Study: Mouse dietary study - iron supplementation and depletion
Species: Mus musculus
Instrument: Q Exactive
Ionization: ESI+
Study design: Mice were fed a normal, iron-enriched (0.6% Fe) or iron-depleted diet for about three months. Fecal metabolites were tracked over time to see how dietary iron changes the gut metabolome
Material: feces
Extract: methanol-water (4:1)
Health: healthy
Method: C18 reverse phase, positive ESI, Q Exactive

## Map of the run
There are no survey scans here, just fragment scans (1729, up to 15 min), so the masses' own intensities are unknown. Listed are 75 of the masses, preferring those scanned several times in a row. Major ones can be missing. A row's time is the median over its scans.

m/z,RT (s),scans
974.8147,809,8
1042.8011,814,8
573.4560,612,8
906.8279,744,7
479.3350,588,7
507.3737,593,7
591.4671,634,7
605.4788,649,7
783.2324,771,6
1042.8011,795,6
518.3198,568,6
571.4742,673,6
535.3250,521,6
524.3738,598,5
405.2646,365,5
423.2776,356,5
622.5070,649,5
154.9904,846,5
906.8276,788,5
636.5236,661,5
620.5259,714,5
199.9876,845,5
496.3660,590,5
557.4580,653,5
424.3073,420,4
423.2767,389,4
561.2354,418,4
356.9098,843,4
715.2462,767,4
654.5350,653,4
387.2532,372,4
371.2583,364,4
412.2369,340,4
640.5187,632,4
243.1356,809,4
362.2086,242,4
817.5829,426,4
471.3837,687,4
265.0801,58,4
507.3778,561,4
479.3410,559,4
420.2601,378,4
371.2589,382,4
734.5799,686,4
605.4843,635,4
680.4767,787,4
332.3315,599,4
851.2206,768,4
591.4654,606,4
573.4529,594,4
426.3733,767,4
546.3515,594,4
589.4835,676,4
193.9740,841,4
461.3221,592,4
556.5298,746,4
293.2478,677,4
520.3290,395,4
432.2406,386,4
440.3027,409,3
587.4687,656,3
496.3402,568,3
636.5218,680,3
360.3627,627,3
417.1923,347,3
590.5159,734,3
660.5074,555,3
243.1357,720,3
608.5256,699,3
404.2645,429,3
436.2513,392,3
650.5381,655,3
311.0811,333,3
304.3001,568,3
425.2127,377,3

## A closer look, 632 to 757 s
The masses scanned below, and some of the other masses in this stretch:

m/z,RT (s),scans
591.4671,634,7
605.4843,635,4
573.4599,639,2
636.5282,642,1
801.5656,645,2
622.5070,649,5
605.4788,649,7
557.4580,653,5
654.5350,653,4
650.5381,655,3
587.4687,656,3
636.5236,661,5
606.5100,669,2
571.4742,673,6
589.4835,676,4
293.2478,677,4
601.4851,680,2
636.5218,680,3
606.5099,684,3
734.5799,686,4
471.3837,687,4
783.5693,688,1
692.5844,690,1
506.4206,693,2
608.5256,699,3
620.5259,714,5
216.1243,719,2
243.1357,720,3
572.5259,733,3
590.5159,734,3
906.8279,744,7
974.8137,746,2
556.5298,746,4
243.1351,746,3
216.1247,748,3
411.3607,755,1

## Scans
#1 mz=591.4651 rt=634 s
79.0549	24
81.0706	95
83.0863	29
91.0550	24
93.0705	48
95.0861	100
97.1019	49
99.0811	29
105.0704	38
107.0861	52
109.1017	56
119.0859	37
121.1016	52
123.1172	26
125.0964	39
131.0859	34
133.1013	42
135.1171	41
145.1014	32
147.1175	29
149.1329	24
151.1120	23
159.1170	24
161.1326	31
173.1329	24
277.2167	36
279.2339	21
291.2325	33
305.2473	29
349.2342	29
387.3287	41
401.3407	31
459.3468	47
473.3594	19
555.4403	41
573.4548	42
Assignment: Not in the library, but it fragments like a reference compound (CC(=O)OC(C)(C)C1CCC(C)(C2CCC3(C)C2CCC2C4(C)CCC(O)C(C)(C)C4CCC23C)O1) offset by +88.0524 = +C4H8O2. That gives C36H62O6 ([M+H]+). The link is tentative.
Peaks: m/z 573.4548 C36H61O5+ | m/z 555.4403 C36H59O4+ | m/z 305.2473 C20H33O2+ | m/z 291.2325 C19H31O2+ | m/z 279.2339 C18H31O2+ | m/z 277.2167 C18H29O2+ | m/z 173.1329 C13H17+ | m/z 161.1326 C12H17+ | m/z 159.1170 C12H15+ | m/z 149.1329 C11H17+ | m/z 147.1175 C11H15+ | m/z 145.1014 C11H13+ | m/z 135.1171 C10H15+ | m/z 133.1013 C10H13+ | m/z 123.1172 C9H15+ | m/z 121.1016 C9H13+ | m/z 119.0859 C9H11+ | m/z 109.1017 C8H13+ | m/z 107.0861 C8H11+ | m/z 105.0704 C8H9+ | m/z 99.0811 C6H11O+ | m/z 97.1019 C7H13+ | m/z 95.0861 C7H11+ | m/z 93.0705 C7H9+ | m/z 91.0550 C7H7+ | m/z 83.0863 C6H11+ | m/z 81.0706 C6H9+

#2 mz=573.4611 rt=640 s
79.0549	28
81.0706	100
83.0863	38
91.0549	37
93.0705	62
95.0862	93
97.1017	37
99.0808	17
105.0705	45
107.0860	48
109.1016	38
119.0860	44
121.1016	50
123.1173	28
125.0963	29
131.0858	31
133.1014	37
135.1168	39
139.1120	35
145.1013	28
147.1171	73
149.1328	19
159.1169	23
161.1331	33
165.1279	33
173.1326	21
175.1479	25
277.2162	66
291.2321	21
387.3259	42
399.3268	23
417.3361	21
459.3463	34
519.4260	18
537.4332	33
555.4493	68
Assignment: Fragments with one fitting formula: 173.1326 C13H17+, 165.1279 C11H17O+, 161.1331 C12H17+, 159.1169 C12H15+, 149.1328 C11H17+, 147.1171 C11H15+, 145.1013 C11H13+, 135.1168 C10H15+, 133.1014 C10H13+, 131.0858 C10H11+, 123.1173 C9H15+, 121.1016 C9H13+, 119.0860 C9H11+, 109.1016 C8H13+, 107.0860 C8H11+, 105.0705 C8H9+, 99.0808 C6H11O+, 97.1017 C7H13+, 95.0862 C7H11+, 93.0705 C7H9+, 91.0549 C7H7+, 83.0863 C6H11+, 81.0706 C6H9+, 79.0549 C6H7+. Possible markers: 91.0549 (benzyl or tropylium). Formula: undetermined. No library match.

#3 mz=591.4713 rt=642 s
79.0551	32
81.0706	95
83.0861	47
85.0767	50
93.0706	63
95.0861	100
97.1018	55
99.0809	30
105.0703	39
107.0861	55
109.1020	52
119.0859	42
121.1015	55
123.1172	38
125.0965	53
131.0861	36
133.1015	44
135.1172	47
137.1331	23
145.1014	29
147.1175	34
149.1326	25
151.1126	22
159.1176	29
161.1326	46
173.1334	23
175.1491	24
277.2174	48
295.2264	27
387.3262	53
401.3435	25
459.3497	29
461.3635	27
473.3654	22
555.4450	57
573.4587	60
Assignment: Fragments with one fitting formula: 173.1334 C13H17+, 161.1326 C12H17+, 159.1176 C12H15+, 151.1126 C10H15O+, 149.1326 C11H17+, 147.1175 C11H15+, 145.1014 C11H13+, 137.1331 C10H17+, 135.1172 C10H15+, 133.1015 C10H13+, 131.0861 C10H11+, 125.0965 C8H13O+, 123.1172 C9H15+, 121.1015 C9H13+, 119.0859 C9H11+, 109.1020 C8H13+, 107.0861 C8H11+, 105.0703 C8H9+, 99.0809 C6H11O+, 97.1018 C7H13+, 95.0861 C7H11+, 93.0706 C7H9+, 85.0767 C4H9N2+, 83.0861 C6H11+, 81.0706 C6H9+, 79.0551 C6H7+. Formula candidates: C35H63N2O5+ 0.47. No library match.

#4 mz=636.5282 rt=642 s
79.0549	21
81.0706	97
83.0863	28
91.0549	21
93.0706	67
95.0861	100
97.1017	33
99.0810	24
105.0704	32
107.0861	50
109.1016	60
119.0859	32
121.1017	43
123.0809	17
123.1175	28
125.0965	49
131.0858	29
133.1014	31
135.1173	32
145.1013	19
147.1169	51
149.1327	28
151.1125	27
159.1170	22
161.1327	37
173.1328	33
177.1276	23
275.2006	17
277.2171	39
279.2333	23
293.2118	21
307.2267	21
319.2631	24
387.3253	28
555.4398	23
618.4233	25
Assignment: Fragments with one fitting formula: 173.1328 C13H17+, 161.1327 C12H17+, 159.1170 C12H15+, 151.1125 C10H15O+, 149.1327 C11H17+, 147.1169 C11H15+, 145.1013 C11H13+, 135.1173 C10H15+, 133.1014 C10H13+, 131.0858 C10H11+, 125.0965 C8H13O+, 123.1175 C9H15+, 123.0809 C8H11O+, 121.1017 C9H13+, 119.0859 C9H11+, 109.1016 C8H13+, 107.0861 C8H11+, 105.0704 C8H9+, 99.0810 C6H11O+, 97.1017 C7H13+, 95.0861 C7H11+, 93.0706 C7H9+, 91.0549 C7H7+, 83.0863 C6H11+, 81.0706 C6H9+, 79.0549 C6H7+. Possible markers: 91.0549 (benzyl or tropylium). Formula: undetermined. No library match.

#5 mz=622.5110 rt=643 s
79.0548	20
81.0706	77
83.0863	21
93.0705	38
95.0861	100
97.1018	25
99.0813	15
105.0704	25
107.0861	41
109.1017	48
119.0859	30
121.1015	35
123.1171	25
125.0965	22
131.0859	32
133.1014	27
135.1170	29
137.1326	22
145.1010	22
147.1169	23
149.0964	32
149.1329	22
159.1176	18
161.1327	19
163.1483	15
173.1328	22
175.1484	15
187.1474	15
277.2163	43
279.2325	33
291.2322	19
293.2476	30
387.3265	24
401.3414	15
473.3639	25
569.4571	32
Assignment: Fragments with one fitting formula: 173.1328 C13H17+, 163.1483 C12H19+, 161.1327 C12H17+, 159.1176 C12H15+, 149.1329 C11H17+, 147.1169 C11H15+, 145.1010 C11H13+, 137.1326 C10H17+, 135.1170 C10H15+, 133.1014 C10H13+, 131.0859 C10H11+, 125.0965 C8H13O+, 123.1171 C9H15+, 121.1015 C9H13+, 119.0859 C9H11+, 109.1017 C8H13+, 107.0861 C8H11+, 105.0704 C8H9+, 99.0813 C6H11O+, 97.1018 C7H13+, 95.0861 C7H11+, 93.0705 C7H9+, 83.0863 C6H11+, 81.0706 C6H9+, 79.0548 C6H7+. Formula: undetermined. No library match.

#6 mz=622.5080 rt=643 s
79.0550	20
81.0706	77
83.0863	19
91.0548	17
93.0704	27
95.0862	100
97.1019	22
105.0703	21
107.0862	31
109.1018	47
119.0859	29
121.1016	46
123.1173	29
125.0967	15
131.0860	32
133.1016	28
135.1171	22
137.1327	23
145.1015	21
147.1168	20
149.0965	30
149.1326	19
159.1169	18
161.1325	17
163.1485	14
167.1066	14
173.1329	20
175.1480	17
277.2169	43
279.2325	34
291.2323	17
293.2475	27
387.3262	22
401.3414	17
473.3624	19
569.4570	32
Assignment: Tentative composition C37H68NO6+.
Chance of each structure for C37H64O6 [M+NH4]+: CCCCCC1OC1CC=CCCCCCCCC(=O)OCOC(=O)CCCCCCCC=CCC1OC1CCCCC: 0.10 | CCCCCCCCCCC(O)C1CCC(C2CCC(C3CCC(CCCCCCCCCC4=CC(C)OC4=O)O3)O2)O1: 0.04 | Chamuvarinin, CCCCCCC1CCCC(C2CCC(C3CCC(C(O)CCCCCCCCCCCCC4=CC(C)OC4=O)O3)O2)O1: 0.04 | CCCCCCCCCCC(O)C1CCC(C2CCC(C(O)CCCCCCCCCC=CCC3=CC(C)OC3=O)O2)O1: 0.04 | CCCCCCCCCCCCC(O)C1CCC(C2CCC(CC=CCCCCCCC(O)CC3=CC(C)OC3=O)O2)O1: 0.03 | none of these: 0.75
Peaks: m/z 569.4570 C37H61O4+ | m/z 401.3414 C27H45O2+ | m/z 387.3262 C26H43O2+ | m/z 293.2475 C19H33O2+ | m/z 291.2323 C19H31O2+ | m/z 279.2325 C18H31O2+ | m/z 277.2169 C18H29O2+ | m/z 175.1480 C13H19+ | m/z 173.1329 C13H17+ | m/z 167.1066 C10H15O2+ | m/z 163.1485 C12H19+ | m/z 161.1325 C12H17+ | m/z 159.1169 C12H15+ | m/z 149.1326 C11H17+ | m/z 149.0965 C10H13O+ | m/z 147.1168 C11H15+ | m/z 145.1015 C11H13+ | m/z 137.1327 C10H17+ | m/z 135.1171 C10H15+ | m/z 133.1016 C10H13+ | m/z 131.0860 C10H11+ | m/z 125.0967 C8H13O+ | m/z 123.1173 C9H15+ | m/z 121.1016 C9H13+ | m/z 119.0859 C9H11+ | m/z 109.1018 C8H13+ | m/z 107.0862 C8H11+ | m/z 105.0703 C8H9+ | m/z 97.1019 C7H13+ | m/z 95.0862 C7H11+ | m/z 93.0704 C7H9+ | m/z 91.0548 C7H7+ | m/z 83.0863 C6H11+ | m/z 81.0706 C6H9+ | m/z 79.0550 C6H7+

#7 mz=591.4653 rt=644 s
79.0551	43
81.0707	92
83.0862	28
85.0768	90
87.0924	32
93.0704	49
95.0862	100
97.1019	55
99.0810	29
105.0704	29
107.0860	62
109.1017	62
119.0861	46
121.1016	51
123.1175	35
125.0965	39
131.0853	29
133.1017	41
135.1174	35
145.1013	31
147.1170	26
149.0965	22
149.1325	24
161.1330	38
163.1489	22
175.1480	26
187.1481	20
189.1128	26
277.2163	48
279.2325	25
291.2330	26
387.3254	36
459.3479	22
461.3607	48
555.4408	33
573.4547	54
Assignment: Mass differences fit H2O to 573.4547. Fragments with one fitting formula: 163.1489 C12H19+, 161.1330 C12H17+, 149.1325 C11H17+, 149.0965 C10H13O+, 147.1170 C11H15+, 145.1013 C11H13+, 135.1174 C10H15+, 133.1017 C10H13+, 131.0853 C10H11+, 125.0965 C8H13O+, 123.1175 C9H15+, 121.1016 C9H13+, 119.0861 C9H11+, 109.1017 C8H13+, 107.0860 C8H11+, 105.0704 C8H9+, 99.0810 C6H11O+, 97.1019 C7H13+, 95.0862 C7H11+, 93.0704 C7H9+, 87.0924 C4H11N2+, 85.0768 C4H9N2+, 83.0862 C6H11+, 81.0707 C6H9+, 79.0551 C6H7+. Formula: undetermined. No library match.

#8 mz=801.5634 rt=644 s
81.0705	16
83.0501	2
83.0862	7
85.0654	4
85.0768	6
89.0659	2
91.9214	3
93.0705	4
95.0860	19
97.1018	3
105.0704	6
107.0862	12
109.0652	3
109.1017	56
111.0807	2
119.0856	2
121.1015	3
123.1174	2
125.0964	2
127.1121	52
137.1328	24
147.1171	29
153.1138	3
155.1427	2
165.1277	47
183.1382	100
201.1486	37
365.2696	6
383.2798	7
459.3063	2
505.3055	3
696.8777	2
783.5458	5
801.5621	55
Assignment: Fragments with one fitting formula: 147.1171 C11H15+, 137.1328 C10H17+, 127.1121 C8H15O+, 109.1017 C8H13+, 107.0862 C8H11+, 105.0704 C8H9+, 95.0860 C7H11+, 85.0768 C4H9N2+, 83.0862 C6H11+, 81.0705 C6H9+. Formula: undetermined. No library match.

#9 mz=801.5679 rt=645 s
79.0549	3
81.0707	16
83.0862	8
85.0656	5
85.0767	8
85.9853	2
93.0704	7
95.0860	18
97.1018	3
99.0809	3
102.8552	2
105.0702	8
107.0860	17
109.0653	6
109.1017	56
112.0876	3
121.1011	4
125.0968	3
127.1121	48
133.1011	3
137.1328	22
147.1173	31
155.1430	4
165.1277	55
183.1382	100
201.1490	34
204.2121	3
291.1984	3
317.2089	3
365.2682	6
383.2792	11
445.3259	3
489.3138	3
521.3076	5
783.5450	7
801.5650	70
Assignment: Fragments with one fitting formula: 147.1173 C11H15+, 137.1328 C10H17+, 127.1121 C8H15O+, 109.1017 C8H13+, 109.0653 C7H9O+, 107.0860 C8H11+, 105.0702 C8H9+, 95.0860 C7H11+, 93.0704 C7H9+, 85.0767 C4H9N2+, 85.0656 C5H9O+, 83.0862 C6H11+, 81.0707 C6H9+. Formula: undetermined. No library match.

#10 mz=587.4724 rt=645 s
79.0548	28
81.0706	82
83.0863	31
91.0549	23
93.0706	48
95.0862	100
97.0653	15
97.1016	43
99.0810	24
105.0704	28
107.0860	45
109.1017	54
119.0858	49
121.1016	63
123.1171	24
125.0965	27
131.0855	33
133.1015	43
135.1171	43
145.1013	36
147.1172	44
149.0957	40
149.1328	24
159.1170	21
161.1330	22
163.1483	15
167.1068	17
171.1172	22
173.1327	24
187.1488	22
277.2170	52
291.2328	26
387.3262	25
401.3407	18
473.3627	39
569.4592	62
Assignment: Fragments with one fitting formula: 173.1327 C13H17+, 171.1172 C13H15+, 163.1483 C12H19+, 161.1330 C12H17+, 159.1170 C12H15+, 149.1328 C11H17+, 147.1172 C11H15+, 145.1013 C11H13+, 135.1171 C10H15+, 133.1015 C10H13+, 131.0855 C10H11+, 125.0965 C8H13O+, 123.1171 C9H15+, 121.1016 C9H13+, 119.0858 C9H11+, 109.1017 C8H13+, 107.0860 C8H11+, 105.0704 C8H9+, 99.0810 C6H11O+, 97.1016 C7H13+, 97.0653 C6H9O+, 95.0862 C7H11+, 93.0706 C7H9+, 91.0549 C7H7+, 83.0863 C6H11+, 81.0706 C6H9+, 79.0548 C6H7+. Possible markers: 91.0549 (benzyl or tropylium). Formula candidates: C34H67O5S+ 0.12. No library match.

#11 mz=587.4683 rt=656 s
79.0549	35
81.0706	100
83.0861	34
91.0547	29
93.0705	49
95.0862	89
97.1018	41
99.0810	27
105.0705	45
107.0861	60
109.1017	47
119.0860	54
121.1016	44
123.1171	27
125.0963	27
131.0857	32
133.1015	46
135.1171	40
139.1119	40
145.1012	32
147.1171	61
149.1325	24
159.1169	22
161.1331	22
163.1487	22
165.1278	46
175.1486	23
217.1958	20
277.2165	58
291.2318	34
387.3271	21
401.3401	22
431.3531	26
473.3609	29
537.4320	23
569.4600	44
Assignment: Composition C37H63O5+; not identified further. This ion alone may not settle the call.
Peaks: m/z 569.4600 C37H61O4+ | m/z 537.4320 C36H57O3+ | m/z 431.3531 C28H47O3+ | m/z 387.3271 C26H43O2+ | m/z 291.2318 C19H31O2+ | m/z 277.2165 C18H29O2+ | m/z 217.1958 C16H25+ | m/z 175.1486 C13H19+ | m/z 165.1278 C11H17O+ | m/z 163.1487 C12H19+ | m/z 161.1331 C12H17+ | m/z 159.1169 C12H15+ | m/z 149.1325 C11H17+ | m/z 147.1171 C11H15+ | m/z 145.1012 C11H13+ | m/z 139.1119 C9H15O+ | m/z 135.1171 C10H15+ | m/z 133.1015 C10H13+ | m/z 131.0857 C10H11+ | m/z 125.0963 C8H13O+ | m/z 123.1171 C9H15+ | m/z 121.1016 C9H13+ | m/z 119.0860 C9H11+ | m/z 109.1017 C8H13+ | m/z 107.0861 C8H11+ | m/z 105.0705 C8H9+ | m/z 99.0810 C6H11O+ | m/z 97.1018 C7H13+ | m/z 95.0862 C7H11+ | m/z 93.0705 C7H9+ | m/z 91.0547 C7H7+ | m/z 83.0861 C6H11+ | m/z 81.0706 C6H9+ | m/z 79.0549 C6H7+

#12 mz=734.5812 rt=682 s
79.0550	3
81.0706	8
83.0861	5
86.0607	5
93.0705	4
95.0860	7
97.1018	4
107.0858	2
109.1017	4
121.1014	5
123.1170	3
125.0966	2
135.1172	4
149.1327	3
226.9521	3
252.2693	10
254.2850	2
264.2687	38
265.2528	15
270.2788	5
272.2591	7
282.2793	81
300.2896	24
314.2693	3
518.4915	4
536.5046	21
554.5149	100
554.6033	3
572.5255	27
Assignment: Ion C40H80NO10+, likely [M+H]+ of C40H79NO10; structure open. This scan alone may not settle the call.
Peaks: m/z 572.5255 C34H70NO5+ | m/z 554.5149 C34H68NO4+ | m/z 536.5046 C34H66NO3+ | m/z 300.2896 C18H38NO2+ | m/z 282.2793 C18H36NO+ | m/z 272.2591 C16H34NO2+ | m/z 270.2788 C17H36NO+ | m/z 265.2528 C18H33O+ | m/z 264.2687 C18H34N+ | m/z 252.2693 C17H34N+ | m/z 135.1172 C10H15+ | m/z 121.1014 C9H13+ | m/z 109.1017 C8H13+ | m/z 97.1018 C7H13+ | m/z 95.0860 C7H11+ | m/z 93.0705 C7H9+ | m/z 86.0607 C4H8NO+ | m/z 83.0861 C6H11+ | m/z 81.0706 C6H9+

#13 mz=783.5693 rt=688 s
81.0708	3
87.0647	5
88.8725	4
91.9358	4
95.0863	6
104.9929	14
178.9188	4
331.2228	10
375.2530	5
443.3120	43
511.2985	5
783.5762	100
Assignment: Fragments with one fitting formula: 95.0863 C7H11+, 81.0708 C6H9+. Formula: undetermined. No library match.

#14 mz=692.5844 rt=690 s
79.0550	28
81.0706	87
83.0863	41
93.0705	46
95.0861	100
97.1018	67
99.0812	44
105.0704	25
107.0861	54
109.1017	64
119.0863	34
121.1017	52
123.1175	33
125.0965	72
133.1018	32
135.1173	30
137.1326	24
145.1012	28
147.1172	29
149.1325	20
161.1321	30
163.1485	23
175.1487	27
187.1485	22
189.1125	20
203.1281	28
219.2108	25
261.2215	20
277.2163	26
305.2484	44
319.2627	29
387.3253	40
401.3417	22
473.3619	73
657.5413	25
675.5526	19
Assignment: Formula candidates: C42H78NO6+ 0.83. If right, neutral C42H74O6, [M+NH4]+. Assuming C42H78NO6+: fragment formulas: 401.3417 C27H45O2+, 387.3253 C26H43O2+, 319.2627 C21H35O2+, 305.2484 C20H33O2+, 277.2163 C18H29O2+, 261.2215 C18H29O+, 219.2108 C16H27+, 203.1281 C10H19O4+, 189.1125 C9H17O4+, 187.1485 C14H19+, 175.1487 C13H19+, 163.1485 C12H19+, 161.1321 C12H17+, 149.1325 C11H17+, 147.1172 C11H15+, 145.1012 C11H13+, 137.1326 C10H17+, 135.1173 C10H15+, 133.1018 C10H13+, 125.0965 C8H13O+, 123.1175 C9H15+, 121.1017 C9H13+, 119.0863 C9H11+, 109.1017 C8H13+, 107.0861 C8H11+, 105.0704 C8H9+, 99.0812 C6H11O+, 97.1018 C7H13+, 95.0861 C7H11+, 93.0705 C7H9+, 83.0863 C6H11+, 81.0706 C6H9+, 79.0550 C6H7+. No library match.

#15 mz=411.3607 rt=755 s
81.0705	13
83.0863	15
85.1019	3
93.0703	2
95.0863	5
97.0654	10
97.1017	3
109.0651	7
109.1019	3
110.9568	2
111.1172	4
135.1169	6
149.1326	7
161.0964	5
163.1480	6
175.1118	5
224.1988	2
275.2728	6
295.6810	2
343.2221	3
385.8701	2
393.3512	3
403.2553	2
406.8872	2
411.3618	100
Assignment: Ion C29H47O+, likely [M+H]+ of C29H46O; structure open. Class: Steroids and steroid derivatives.
Chance of each structure for C29H46O [M+H]+: Stigmasta-4,6-dien-3-one, CCC(CCC(C)C1CCC2C3C=CC4=CC(=O)CCC4(C)C3CCC12C)C(C)C: 0.40 | Stigmasta-3,5-dien-7-one, CCC(CCC(C)C1CCC2C3C(=O)C=C4C=CCCC4(C)C3CCC12C)C(C)C: 0.06 | CCC(CCC(C)C1CCC2C3CC(=O)C4=CC=CCC4(C)C3CCC12C)C(C)C: 0.04 | none of these: 0.50
Peaks: m/z 411.3618 precursor | m/z 393.3512 C29H45+ | m/z 175.1118 C12H15O+ | m/z 163.1480 C12H19+ | m/z 161.0964 C11H13O+ | m/z 149.1326 C11H17+ | m/z 135.1169 C10H15+ | m/z 111.1172 C8H15+ | m/z 109.1019 C8H13+ | m/z 109.0651 C7H9O+ | m/z 97.1017 C7H13+ | m/z 97.0654 C6H9O+ | m/z 95.0863 C7H11+ | m/z 93.0703 C7H9+ | m/z 85.1019 C6H13+ | m/z 83.0863 C6H11+ | m/z 81.0705 C6H9+

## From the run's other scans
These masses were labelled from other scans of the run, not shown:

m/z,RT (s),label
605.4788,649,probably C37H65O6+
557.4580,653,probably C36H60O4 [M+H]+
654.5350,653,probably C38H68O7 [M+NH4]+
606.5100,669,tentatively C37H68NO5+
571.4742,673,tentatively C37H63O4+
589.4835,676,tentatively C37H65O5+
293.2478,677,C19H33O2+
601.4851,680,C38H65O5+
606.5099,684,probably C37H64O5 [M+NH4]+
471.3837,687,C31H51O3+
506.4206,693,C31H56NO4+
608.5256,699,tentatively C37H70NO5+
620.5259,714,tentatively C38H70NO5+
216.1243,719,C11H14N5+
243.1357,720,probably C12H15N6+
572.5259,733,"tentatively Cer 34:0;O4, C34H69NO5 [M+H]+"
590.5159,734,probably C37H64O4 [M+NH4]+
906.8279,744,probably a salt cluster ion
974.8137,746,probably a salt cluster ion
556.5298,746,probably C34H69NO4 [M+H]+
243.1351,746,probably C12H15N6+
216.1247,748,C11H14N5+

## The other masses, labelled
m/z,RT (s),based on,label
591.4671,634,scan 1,probably C36H62O6 [M+H]+
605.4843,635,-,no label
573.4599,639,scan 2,no label
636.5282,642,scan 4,no label
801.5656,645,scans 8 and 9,no label
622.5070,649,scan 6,tentatively C37H68NO6+
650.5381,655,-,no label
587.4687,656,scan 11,probably C37H63O5+
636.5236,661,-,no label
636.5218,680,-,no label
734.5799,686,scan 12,probably C40H79NO10 [M+H]+
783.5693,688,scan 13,no label
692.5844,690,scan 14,no label
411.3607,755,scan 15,probably C29H46O [M+H]+